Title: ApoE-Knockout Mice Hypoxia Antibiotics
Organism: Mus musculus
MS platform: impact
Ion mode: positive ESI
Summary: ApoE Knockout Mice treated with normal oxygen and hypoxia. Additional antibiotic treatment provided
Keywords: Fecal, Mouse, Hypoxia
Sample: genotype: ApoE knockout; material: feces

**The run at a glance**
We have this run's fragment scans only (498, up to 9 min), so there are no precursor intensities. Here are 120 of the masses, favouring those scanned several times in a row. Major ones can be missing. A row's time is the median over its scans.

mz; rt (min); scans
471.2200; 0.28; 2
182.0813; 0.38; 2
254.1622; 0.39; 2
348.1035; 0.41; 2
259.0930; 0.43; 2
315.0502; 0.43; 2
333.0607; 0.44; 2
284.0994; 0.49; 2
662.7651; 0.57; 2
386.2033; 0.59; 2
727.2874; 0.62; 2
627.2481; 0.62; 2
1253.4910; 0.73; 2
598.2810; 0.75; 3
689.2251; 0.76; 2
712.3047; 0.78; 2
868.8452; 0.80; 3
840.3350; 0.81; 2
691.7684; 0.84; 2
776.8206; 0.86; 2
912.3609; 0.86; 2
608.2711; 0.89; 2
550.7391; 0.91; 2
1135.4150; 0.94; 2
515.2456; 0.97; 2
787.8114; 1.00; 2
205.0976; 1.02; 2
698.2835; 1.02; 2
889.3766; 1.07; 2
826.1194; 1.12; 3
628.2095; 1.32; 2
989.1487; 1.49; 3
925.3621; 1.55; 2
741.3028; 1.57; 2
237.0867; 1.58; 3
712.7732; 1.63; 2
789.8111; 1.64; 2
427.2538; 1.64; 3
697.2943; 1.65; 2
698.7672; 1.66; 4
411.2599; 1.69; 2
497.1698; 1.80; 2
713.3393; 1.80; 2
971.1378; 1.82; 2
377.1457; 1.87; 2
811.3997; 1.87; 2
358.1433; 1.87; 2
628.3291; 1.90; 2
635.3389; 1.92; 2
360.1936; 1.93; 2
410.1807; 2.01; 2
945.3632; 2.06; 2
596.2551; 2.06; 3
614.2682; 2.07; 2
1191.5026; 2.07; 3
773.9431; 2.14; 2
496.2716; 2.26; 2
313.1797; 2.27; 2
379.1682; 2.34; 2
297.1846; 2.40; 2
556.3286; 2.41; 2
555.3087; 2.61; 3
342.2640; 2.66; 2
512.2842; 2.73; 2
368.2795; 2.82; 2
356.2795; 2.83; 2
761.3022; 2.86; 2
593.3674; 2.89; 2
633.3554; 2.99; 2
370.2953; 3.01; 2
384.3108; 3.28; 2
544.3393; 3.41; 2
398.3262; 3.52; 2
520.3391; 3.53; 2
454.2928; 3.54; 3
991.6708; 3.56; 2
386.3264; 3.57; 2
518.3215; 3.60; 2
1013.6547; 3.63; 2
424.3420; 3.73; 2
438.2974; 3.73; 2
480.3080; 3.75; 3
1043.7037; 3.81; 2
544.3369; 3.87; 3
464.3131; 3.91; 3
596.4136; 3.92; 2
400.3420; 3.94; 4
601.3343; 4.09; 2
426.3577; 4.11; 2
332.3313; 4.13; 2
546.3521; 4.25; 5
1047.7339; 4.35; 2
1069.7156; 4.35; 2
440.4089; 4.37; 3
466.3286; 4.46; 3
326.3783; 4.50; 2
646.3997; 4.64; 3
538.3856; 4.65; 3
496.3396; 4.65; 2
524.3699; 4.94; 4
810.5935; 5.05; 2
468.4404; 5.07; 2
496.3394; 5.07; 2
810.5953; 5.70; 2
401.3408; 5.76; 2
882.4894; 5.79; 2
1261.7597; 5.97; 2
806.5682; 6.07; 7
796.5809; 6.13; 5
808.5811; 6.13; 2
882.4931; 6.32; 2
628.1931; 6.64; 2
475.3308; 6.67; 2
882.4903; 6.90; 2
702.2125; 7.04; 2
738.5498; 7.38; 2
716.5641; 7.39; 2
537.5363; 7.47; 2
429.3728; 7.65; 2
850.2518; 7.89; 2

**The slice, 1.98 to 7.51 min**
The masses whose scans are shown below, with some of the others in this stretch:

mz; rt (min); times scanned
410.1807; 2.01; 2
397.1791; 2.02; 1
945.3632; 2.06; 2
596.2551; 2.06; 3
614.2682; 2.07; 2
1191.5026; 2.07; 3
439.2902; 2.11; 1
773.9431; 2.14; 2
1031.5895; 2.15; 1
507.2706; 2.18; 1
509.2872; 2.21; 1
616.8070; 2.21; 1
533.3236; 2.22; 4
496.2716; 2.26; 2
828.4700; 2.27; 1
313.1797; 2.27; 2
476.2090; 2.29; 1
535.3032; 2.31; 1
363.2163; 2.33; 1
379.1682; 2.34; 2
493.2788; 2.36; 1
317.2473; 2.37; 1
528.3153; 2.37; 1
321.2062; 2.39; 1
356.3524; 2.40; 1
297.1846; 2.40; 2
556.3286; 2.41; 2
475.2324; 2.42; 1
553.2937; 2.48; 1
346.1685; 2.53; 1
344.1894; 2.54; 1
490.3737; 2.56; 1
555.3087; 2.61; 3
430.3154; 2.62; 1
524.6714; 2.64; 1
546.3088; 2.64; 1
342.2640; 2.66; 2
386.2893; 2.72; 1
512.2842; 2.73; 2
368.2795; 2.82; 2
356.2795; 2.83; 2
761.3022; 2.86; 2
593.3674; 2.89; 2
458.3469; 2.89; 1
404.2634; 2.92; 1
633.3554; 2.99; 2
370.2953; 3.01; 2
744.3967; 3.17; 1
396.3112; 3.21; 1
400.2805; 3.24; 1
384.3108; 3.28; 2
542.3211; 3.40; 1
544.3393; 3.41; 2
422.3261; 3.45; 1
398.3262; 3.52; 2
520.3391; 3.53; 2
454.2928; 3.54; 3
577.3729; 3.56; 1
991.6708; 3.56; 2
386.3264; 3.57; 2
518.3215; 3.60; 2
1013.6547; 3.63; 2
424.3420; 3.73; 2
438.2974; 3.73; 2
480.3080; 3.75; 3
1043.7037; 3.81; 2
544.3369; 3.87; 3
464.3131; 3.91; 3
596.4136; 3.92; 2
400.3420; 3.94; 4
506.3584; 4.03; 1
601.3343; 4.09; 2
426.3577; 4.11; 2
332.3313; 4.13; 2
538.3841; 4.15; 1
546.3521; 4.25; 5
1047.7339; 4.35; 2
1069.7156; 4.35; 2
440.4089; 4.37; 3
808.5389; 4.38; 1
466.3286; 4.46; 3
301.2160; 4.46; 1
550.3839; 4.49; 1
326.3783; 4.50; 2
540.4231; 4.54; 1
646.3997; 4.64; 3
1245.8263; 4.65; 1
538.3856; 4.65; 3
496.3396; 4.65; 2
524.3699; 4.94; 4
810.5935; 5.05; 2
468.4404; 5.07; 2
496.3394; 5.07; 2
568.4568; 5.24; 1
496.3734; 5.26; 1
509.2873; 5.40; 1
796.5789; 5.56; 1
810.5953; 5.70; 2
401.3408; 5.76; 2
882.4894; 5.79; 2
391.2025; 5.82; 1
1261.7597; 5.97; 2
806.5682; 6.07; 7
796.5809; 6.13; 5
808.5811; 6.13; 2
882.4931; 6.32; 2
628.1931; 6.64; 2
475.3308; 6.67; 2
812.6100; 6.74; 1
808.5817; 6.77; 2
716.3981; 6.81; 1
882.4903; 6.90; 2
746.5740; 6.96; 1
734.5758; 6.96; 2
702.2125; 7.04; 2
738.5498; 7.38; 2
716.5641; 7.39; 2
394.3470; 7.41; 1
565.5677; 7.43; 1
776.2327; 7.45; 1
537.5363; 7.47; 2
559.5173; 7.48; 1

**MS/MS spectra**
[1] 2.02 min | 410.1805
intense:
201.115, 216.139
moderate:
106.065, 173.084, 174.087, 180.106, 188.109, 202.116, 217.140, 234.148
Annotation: Precursor loses C6H8O6 to 234.148. Ion formula probably C20H28NO8+. A better scan would help confirm this.

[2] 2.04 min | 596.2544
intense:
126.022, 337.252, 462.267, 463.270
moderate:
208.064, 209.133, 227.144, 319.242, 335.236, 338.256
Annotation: Tentatively 3-Sulfocholyltaurine, CC(CCC(=O)NCCS(=O)(=O)O)C1CCC2C3C(O)CC4CC(OS(=O)(=O)O)CCC4(C)C3CC(O)C12C or a related isomer (C26H45NO10S2, [M+H]+). Likely class: Steroids and steroid derivatives.
Ranked candidates for C26H45NO10S2 [M+H]+:
- 0.40 3-Sulfocholyltaurine, CC(CCC(=O)NCCS(=O)(=O)O)C1CCC2C3C(O)CC4CC(OS(=O)(=O)O)CCC4(C)C3CC(O)C12C
- 0.13 CC(CCC(=O)NCCS(=O)(=O)O)C1CCC2C3C(OS(=O)(=O)O)CC4CC(O)CCC4(C)C3CC(O)C12C
- 0.06 CC(CCC(=O)NCCS(=O)(=O)O)C1CCC2C3C(OS(=O)(=O)O)C(O)C4CC(O)CCC4(C)C3CCC12C
- 0.41 other

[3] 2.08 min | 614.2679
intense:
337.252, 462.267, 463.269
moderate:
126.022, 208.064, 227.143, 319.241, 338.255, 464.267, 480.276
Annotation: Ion formula probably C26H48NO11S2+. Another ion of the same compound would help confirm this.

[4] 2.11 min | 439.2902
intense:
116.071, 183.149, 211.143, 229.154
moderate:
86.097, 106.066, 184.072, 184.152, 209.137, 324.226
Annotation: Ion formula probably C22H39N4O5+.

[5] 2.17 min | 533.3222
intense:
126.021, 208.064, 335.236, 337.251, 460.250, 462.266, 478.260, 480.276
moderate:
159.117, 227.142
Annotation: Tentatively taurohyocholic acid, CC(CCC(=O)NCCS(=O)(=O)O)C1CCC2C3C(O)C(O)C4CC(O)CCC4(C)C3CCC12C or a related isomer (C26H45NO7S, [M+NH4]+). A better scan would help confirm this.
Ranked candidates for C26H45NO7S [M+NH4]+:
- 0.25 taurohyocholic acid, CC(CCC(=O)NCCS(=O)(=O)O)C1CCC2C3C(O)C(O)C4CC(O)CCC4(C)C3CCC12C
- 0.09 CC(CCC(=O)NCCS(=O)(=O)O)C1CCC2C3(O)CCC4CC(O)CCC4(C)C3CC(O)C12C
- 0.05 CC(CCC(=O)NCCS(=O)(=O)O)C1CCC2(O)C3C(O)CC4CC(O)CCC4(C)C3CCC12C
- 0.04 CC(CCC(=O)NCCS(=O)(=O)O)C1CCC2C3C(O)CC4CC(O)CCC4(C)C3(O)CCC12C
- 0.57 other

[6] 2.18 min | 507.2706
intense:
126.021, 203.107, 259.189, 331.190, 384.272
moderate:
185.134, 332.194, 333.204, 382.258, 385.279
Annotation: Ion formula probably C23H43N2O8S+. A better scan would help confirm this.

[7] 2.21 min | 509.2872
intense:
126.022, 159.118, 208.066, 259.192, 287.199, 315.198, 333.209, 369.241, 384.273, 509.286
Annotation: C23H45N2O8S+; most likely C23H44N2O8S as [M+H]+. No structure assigned. Likely class: Fatty Acyls. A better scan would help confirm this.
Ranked candidates for C23H44N2O8S [M+H]+:
- 0.18 C[N+](C)(C)CC(CC(=O)[O-])OC(=O)CCCCCCCCCCCCC(=O)NCCS(=O)(=O)O (in silico)
- 0.82 other

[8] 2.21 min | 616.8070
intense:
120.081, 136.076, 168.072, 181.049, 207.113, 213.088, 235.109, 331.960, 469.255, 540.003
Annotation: By mass alone: 136.076 C8H10NO+, 120.081 C8H10N+. Often a marker: 136.076 (tyrosine immonium), 120.081 (phenylalanine immonium); isomers are possible. No confident formula. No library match.

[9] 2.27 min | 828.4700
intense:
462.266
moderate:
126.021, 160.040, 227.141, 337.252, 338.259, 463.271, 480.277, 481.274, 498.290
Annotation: No confident formula. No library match.

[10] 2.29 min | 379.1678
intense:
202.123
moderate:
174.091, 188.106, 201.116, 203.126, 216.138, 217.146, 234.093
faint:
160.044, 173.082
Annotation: C19H27N2O4S+; most likely C19H26N2O4S as [M+H]+. No structure assigned. A better scan would help confirm this.

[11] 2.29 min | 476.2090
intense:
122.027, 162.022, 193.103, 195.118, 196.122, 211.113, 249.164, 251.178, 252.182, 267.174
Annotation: No confident formula. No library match.

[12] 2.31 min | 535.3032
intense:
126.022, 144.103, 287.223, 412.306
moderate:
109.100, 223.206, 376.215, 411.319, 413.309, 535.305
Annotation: C25H47N2O8S+; most likely C25H46N2O8S as [M+H]+. No structure assigned. A better scan would help confirm this.
Ranked candidates for C25H46N2O8S [M+H]+:
- 0.16 C[N+](C)(C)CC(CC(=O)[O-])OC(=O)CCCCCCCC=CCCCCCC(=O)NCCS(=O)(=O)O (in silico)
- 0.84 other

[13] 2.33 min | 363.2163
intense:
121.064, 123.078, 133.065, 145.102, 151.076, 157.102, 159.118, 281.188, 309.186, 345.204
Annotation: Precursor loses H2O to 345.204, 3 H2O to 309.186. Assigned product ions: 309.186 C21H25O2+, 281.188 C20H25O+, 159.118 C12H15+, 157.102 C12H13+, 145.102 C11H13+, 121.064 C8H9O+. Tentatively 18-hydroxycorticosterone, CC12CCC(=O)C=C1CCC1C2C(O)CC2(CO)C(C(=O)CO)CCC12 or a related isomer (C21H30O5, [M+H]+).
Ranked candidates for C21H30O5 [M+H]+:
- 0.33 18-hydroxycorticosterone, CC12CCC(=O)C=C1CCC1C2C(O)CC2(CO)C(C(=O)CO)CCC12
- 0.16 CC12CCC(=O)C=C1CCC1C2C(=O)CC2(C)C1CCC2(O)C(O)CO
- 0.11 CC12CCC(=O)C=C1CCC1C2C(O)CC2(C)C(C(O)C(=O)O)CCC12
- 0.05 CC12CCC(=O)C=C1CCC1C2C(O)(O)CC2(C)C(C(=O)CO)CCC12
- 0.05 6-Hydroxycorticosterone, CC12CCC(=O)C=C1C(O)CC1C2C(O)CC2(C)C(C(=O)CO)CCC12
- 0.30 other

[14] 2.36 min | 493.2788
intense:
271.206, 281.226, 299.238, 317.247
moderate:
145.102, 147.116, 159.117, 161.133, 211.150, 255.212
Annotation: Precursor loses C6H8O6 to 317.247. Ion formula probably C27H41O8+. Likely class: Steroids and steroid derivatives.
Ranked candidates:
- 0.09 CC(=O)C1CCC2C3CC=C4CC(OC5OC(C(=O)O)C(O)C(O)C5O)CCC4(C)C3CCC12C as [M+H]+ (in silico)
- 0.03 17alpha-hydroxypregnanolone glucuronide, CC(=O)C1(O)CCC2C3CCC4CC(OC5OC(C(=O)O)C(O)C(O)C5O)CCC4(C)C3CCC21C as [M+H-H2O]+
- 0.88 other

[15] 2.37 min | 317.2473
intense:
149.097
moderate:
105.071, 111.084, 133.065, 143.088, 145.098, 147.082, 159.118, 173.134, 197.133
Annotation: Ion formula C21H33O2+; adduct and structure open. A better scan would help confirm this.

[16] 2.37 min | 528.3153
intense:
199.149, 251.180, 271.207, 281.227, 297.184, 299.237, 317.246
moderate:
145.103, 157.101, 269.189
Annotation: Ion formula probably C27H46NO9+. A better scan would help confirm this.

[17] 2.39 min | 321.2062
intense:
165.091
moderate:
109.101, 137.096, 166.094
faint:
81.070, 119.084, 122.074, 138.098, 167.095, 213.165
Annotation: [M+H]+ of C19H28O4; best candidate, uncertain: 5'-Carboxy-alpha-chromanol, Cc1c(C)c2c(c(C)c1O)CCC(C)(CCCC(C)C(=O)O)O2.
Ranked candidates for C19H28O4 [M+H]+:
- 0.59 5'-Carboxy-alpha-chromanol, Cc1c(C)c2c(c(C)c1O)CCC(C)(CCCC(C)C(=O)O)O2
- 0.05 Cc1c(C)c2c(c(C)c1O)CCC(C)(CCC(=O)OC(C)C)O2
- 0.36 other

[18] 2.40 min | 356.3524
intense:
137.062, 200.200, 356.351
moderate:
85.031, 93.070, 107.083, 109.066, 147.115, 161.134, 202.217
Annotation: Ion formula probably C22H46NO2+.

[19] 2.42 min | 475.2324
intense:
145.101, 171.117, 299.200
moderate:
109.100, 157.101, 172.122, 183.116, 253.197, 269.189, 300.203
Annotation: Precursor loses C6H8O6 to 299.200. C26H35O8+; most likely C26H34O8 as [M+H]+. No structure assigned.

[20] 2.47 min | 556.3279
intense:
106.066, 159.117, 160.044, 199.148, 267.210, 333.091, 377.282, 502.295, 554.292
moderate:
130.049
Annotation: Precursor loses 3 H2O to 502.295. Ion formula probably C29H50NO7S+. A better scan would help confirm this.

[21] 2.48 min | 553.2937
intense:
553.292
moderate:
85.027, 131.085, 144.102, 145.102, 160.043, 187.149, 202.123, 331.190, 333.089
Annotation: By mass alone: 145.102 C11H13+. No confident formula. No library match.

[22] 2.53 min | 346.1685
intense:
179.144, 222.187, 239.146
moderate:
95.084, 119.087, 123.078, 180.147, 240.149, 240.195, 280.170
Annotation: C16H28NO5S+; most likely C16H27NO5S as [M+H]+. No structure assigned. A better scan would help confirm this.

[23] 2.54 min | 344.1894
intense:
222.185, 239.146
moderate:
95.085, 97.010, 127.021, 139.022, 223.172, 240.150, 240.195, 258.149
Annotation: Ion formula probably C17H30NO4S+.

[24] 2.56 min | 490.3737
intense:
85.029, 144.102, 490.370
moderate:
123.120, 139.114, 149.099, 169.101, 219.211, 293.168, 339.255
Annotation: Tentatively the lipid CAR 19:0;O3 (C26H51NO7, [M+H]+). A better scan would help confirm this.

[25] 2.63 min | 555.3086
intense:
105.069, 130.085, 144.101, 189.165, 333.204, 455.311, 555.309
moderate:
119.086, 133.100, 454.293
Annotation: Ion formula probably C28H47N2O7S+. A better scan would help confirm this.

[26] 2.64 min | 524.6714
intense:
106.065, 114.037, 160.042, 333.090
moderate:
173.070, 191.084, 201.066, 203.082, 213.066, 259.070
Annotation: By mass alone: 106.065 C7H8N+. No confident formula. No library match.

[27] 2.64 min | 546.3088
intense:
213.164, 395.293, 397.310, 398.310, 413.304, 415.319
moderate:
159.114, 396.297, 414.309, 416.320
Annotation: Ion formula probably C27H48NO8S+.

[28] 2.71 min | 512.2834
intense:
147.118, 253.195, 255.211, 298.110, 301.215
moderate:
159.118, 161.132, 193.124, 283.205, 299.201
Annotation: Assigned ions: 301.215 C20H29O2+, 255.211 C19H27+, 253.195 C19H25+. Ion formula probably C26H42NO9+.

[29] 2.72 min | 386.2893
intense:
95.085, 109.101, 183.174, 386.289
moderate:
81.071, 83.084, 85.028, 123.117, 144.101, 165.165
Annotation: C21H40NO5+; most likely C21H39NO5 as [M+H]+. No structure assigned.

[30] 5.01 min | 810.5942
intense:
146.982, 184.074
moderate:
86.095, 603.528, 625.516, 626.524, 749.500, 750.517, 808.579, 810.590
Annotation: C46H85NO8P+; most likely C46H84NO8P as [M+H]+. No structure assigned.

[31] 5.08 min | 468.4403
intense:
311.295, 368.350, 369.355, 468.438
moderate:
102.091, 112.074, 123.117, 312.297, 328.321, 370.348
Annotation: Assigned product ions: 370.348 C26H44N+, 368.350 C23H46NO2+, 328.321 C20H42NO2+, 311.295 C20H39O2+, 123.117 C9H15+, 102.091 C5H12NO+. Tentatively CCCCCCCCCCCCCCCCCC(=O)OCCN1C(C)(C)CC(O)CC1(C)C or a related isomer (C29H57NO3, [M+H]+). Likely class: Fatty Acyls.
Ranked candidates for C29H57NO3 [M+H]+:
- 0.37 CCCCCCCCCCCCCCCCCC(=O)OCCN1C(C)(C)CC(O)CC1(C)C
- 0.63 other

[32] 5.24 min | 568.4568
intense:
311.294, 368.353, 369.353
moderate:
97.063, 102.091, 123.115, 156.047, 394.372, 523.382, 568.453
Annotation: C33H62NO6+; most likely C33H61NO6 as [M+H]+. No structure assigned. A better scan would help confirm this.
Ranked candidates for C33H61NO6 [M+H]+:
- 0.18 CCCCCCCCCCCCCCCCCC(=O)OCCN1C(C)(C)CC(OC(=O)CCC(=O)O)CC1(C)C (in silico)
- 0.82 other

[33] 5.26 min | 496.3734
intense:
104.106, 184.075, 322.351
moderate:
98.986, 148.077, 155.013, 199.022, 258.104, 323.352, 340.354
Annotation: Ion formula C25H55NO6P+; adduct and structure open. A better scan would help confirm this.

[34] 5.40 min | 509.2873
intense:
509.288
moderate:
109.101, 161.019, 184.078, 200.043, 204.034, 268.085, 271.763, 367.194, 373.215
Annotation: Ion formula probably C29H42NaO6+. A better scan would help confirm this.

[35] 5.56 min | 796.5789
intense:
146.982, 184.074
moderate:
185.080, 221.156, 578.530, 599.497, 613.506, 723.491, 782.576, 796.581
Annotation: Fragment formulas: 723.491 C41H72O8P+, 185.080 C9H13O4+, 184.074 C5H15NO4P+. Ion formula probably C45H83NO8P+.

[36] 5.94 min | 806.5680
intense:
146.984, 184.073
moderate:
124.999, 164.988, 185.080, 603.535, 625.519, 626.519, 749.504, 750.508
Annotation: C46H81NO8P+; most likely C46H80NO8P as [M+H]+. No structure assigned.

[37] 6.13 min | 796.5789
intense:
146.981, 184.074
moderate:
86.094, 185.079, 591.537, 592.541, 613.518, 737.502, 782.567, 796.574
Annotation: Precursor loses C3H9N to 737.502. Ion formula probably C45H83NO8P+.

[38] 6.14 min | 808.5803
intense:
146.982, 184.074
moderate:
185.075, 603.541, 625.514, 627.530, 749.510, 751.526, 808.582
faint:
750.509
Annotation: Precursor loses C3H9N to 749.510. Ion formula probably C44H84NNaO8P+. Likely class: Glycerophospholipids. A better scan would help confirm this.

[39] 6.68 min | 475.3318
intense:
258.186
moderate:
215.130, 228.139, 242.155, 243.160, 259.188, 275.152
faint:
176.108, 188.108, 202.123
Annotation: Ion formula probably C31H43N2O2+. A better scan would help confirm this.

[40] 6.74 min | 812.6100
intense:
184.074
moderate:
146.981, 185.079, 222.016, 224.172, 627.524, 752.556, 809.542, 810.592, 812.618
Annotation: C46H87NO8P+; most likely C46H86NO8P as [M+H]+. No structure assigned. Likely class: Glycerophospholipids. A better scan would help confirm this.

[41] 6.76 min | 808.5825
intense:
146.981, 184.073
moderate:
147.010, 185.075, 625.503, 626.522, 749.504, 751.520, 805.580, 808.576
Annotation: C46H83NO8P+; most likely C46H82NO8P as [M+H]+. No structure assigned.

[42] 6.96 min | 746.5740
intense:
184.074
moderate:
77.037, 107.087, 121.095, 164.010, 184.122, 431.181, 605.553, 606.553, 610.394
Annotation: Precursor loses C2H8NO4P to 605.553. Peaks explained: 605.553 C39H73O4+, 107.087 C8H11+. Ion formula probably C41H81NO8P+.

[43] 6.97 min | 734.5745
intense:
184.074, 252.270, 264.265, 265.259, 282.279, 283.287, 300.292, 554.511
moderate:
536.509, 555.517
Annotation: Precursor loses C6H12O6 to 554.511. No confident formula. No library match.

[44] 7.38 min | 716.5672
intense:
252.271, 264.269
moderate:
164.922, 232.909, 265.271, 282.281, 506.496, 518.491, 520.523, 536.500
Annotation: C40H78NO9+; most likely C40H77NO9 as [M+H]+. No structure assigned. A better scan would help confirm this.

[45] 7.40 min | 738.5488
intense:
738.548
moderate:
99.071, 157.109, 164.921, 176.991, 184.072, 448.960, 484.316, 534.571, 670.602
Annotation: Comes out with scan 44, and together they fit one molecule, C40H77NO9, as [M+H]+ there and [M+Na]+ here. Going by this scan only: Ion formula probably C42H77NO7P+. A better scan would help confirm this.

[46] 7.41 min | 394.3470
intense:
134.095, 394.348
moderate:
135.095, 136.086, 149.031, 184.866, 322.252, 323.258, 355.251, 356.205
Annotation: Ion formula C28H44N+; adduct and structure open. A better scan would help confirm this.

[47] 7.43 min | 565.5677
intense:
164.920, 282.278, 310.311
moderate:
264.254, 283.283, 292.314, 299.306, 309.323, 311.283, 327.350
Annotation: Tentatively N-[2-(hexadecanoylamino)ethyl]octadecanamide, CCCCCCCCCCCCCCCCCC(=O)NCCNC(=O)CCCCCCCCCCCCCCC or a related isomer (C36H72N2O2, [M+H]+). A better scan would help confirm this.

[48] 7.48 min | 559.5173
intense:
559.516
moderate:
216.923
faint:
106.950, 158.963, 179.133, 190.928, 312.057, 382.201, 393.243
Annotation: Ion formula probably C34H68N2NaO2+. Another ion of the same compound would help confirm this.

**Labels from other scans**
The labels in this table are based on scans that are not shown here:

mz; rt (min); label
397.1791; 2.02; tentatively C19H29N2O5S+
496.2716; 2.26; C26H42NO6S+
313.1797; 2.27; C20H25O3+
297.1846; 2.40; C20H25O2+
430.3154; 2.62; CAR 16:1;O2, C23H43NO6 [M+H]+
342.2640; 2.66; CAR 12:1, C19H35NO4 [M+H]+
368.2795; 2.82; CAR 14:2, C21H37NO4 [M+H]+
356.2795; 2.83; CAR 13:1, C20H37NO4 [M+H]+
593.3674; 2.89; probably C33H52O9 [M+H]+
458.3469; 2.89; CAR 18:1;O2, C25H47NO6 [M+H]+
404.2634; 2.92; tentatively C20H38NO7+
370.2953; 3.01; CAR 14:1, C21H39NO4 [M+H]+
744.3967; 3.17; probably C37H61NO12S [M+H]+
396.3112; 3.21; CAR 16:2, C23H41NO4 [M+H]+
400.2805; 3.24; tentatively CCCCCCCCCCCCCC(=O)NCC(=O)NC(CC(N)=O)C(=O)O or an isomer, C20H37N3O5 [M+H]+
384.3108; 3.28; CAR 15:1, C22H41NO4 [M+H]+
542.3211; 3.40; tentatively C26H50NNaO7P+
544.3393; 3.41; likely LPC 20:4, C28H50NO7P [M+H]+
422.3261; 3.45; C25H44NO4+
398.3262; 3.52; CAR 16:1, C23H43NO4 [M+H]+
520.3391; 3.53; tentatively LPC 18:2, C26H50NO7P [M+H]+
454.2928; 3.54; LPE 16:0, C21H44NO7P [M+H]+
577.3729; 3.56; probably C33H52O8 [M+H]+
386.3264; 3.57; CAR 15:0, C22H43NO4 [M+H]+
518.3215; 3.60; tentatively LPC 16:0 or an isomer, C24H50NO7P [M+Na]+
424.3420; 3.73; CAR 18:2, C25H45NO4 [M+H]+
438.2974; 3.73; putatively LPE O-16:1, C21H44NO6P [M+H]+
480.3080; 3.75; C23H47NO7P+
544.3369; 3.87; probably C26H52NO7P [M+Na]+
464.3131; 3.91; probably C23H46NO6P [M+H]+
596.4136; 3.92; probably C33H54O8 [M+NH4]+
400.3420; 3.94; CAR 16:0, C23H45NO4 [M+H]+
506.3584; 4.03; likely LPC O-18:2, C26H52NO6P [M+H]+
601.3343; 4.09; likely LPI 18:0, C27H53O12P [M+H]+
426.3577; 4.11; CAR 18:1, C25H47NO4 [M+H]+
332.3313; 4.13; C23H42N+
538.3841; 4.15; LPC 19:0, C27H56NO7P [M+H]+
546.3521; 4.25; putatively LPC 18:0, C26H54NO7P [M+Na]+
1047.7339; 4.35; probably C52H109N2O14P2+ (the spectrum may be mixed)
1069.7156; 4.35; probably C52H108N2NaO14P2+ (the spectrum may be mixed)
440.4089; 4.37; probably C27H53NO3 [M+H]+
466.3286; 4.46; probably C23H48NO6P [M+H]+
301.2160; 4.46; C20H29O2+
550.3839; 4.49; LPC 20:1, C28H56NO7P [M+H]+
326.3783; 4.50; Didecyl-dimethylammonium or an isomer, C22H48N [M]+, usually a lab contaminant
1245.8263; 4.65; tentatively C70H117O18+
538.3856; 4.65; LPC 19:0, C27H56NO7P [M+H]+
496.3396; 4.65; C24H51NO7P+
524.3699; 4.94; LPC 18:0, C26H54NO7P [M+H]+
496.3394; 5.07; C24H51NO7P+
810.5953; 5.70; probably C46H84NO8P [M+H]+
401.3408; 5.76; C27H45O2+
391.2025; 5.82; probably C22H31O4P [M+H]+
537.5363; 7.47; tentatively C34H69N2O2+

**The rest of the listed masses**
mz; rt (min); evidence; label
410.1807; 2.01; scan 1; tentatively C20H28NO8+
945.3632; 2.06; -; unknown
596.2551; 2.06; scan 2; tentatively 3-Sulfocholyltaurine or an isomer, C26H45NO10S2 [M+H]+
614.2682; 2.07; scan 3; tentatively C26H48NO11S2+
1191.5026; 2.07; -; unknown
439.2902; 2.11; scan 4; tentatively C22H39N4O5+
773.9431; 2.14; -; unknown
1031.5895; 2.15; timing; probably [2M+H]+ of the molecule that gives 533.3236 (tentatively taurohyocholic acid or an isomer)
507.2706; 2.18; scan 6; tentatively C23H43N2O8S+
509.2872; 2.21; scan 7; probably C23H44N2O8S [M+H]+
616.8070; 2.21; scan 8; unknown
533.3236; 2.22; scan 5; tentatively taurohyocholic acid or an isomer, C26H45NO7S [M+NH4]+
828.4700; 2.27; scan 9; unknown
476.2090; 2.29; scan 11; unknown
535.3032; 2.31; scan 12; probably C25H46N2O8S [M+H]+
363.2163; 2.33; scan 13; tentatively 18-hydroxycorticosterone or an isomer, C21H30O5 [M+H]+
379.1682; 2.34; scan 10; probably C19H26N2O4S [M+H]+
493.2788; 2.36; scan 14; tentatively C27H41O8+
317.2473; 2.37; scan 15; probably C21H33O2+
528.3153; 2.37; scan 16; tentatively C27H46NO9+
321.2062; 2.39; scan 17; tentatively 5'-Carboxy-alpha-chromanol, C19H28O4 [M+H]+
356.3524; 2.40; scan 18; tentatively C22H46NO2+
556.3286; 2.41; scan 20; tentatively C29H50NO7S+
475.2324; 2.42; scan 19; probably C26H34O8 [M+H]+
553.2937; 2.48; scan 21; unknown
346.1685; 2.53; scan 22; probably C16H27NO5S [M+H]+
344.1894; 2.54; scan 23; tentatively C17H30NO4S+
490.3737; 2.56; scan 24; tentatively CAR 19:0;O3, C26H51NO7 [M+H]+
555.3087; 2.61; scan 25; tentatively C28H47N2O7S+
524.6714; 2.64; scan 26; unknown
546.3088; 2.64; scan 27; tentatively C27H48NO8S+
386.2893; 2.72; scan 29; probably C21H39NO5 [M+H]+
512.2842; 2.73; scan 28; tentatively C26H42NO9+
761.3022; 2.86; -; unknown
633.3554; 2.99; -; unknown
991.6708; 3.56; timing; probably [2M+H]+ of the molecule that gives 518.3215 (tentatively LPC 16:0 or an isomer)
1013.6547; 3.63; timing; probably [2M+Na]+ of the molecule that gives 518.3215 (tentatively LPC 16:0 or an isomer)
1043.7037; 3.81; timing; probably [2M+H]+ of the molecule that gives 544.3369 (C26H52NO7P)
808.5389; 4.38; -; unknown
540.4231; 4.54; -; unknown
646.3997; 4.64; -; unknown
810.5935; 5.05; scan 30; probably C46H84NO8P [M+H]+
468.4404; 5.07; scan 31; tentatively CCCCCCCCCCCCCCCCCC(=O)OCCN1C(C)(C)CC(O)CC1(C)C or an isomer, C29H57NO3 [M+H]+, usually a lab contaminant
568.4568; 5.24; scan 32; probably C33H61NO6 [M+H]+
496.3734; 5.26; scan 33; probably C25H55NO6P+
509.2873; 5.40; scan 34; tentatively C29H42NaO6+
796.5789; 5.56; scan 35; tentatively C45H83NO8P+
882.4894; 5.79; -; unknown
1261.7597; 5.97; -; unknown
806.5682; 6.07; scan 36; probably C46H80NO8P [M+H]+
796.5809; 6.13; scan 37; tentatively C45H83NO8P+
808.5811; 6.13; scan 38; tentatively C44H84NNaO8P+
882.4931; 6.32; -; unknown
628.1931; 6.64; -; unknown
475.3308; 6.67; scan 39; tentatively C31H43N2O2+
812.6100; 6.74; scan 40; probably C46H86NO8P [M+H]+
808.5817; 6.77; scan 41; probably C46H82NO8P [M+H]+
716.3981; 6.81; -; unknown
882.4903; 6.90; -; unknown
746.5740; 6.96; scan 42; tentatively C41H81NO8P+
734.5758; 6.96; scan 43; unknown
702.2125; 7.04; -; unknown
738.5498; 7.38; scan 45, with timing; tentatively C42H77NO7P+, though it may just be [M+Na]+ of the molecule that gives 716.5641 (C40H77NO9)
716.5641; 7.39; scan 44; probably C40H77NO9 [M+H]+
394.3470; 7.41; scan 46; probably C28H44N+
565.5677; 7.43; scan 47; tentatively N-[2-(hexadecanoylamino)ethyl]octadecanamide or an isomer, C36H72N2O2 [M+H]+, usually a lab contaminant
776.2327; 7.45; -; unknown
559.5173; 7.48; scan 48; tentatively C34H68N2NaO2+

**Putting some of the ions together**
- At 2.22 min, 2 masses probably come from one molecule, tentatively taurohyocholic acid or an isomer (C26H45NO7S): 533.3236 [M+NH4]+ and 1031.5895 [2M+H]+.
- At 3.60 min, 3 masses probably come from one molecule, tentatively LPC 16:0 or an isomer (C24H50NO7P): 518.3215 [M+Na]+, 991.6708 [2M+H]+ and 1013.6547 [2M+Na]+.
- At 3.87 min, 2 masses probably come from one molecule, C26H52NO7P: 544.3369 [M+Na]+ and 1043.7037 [2M+H]+.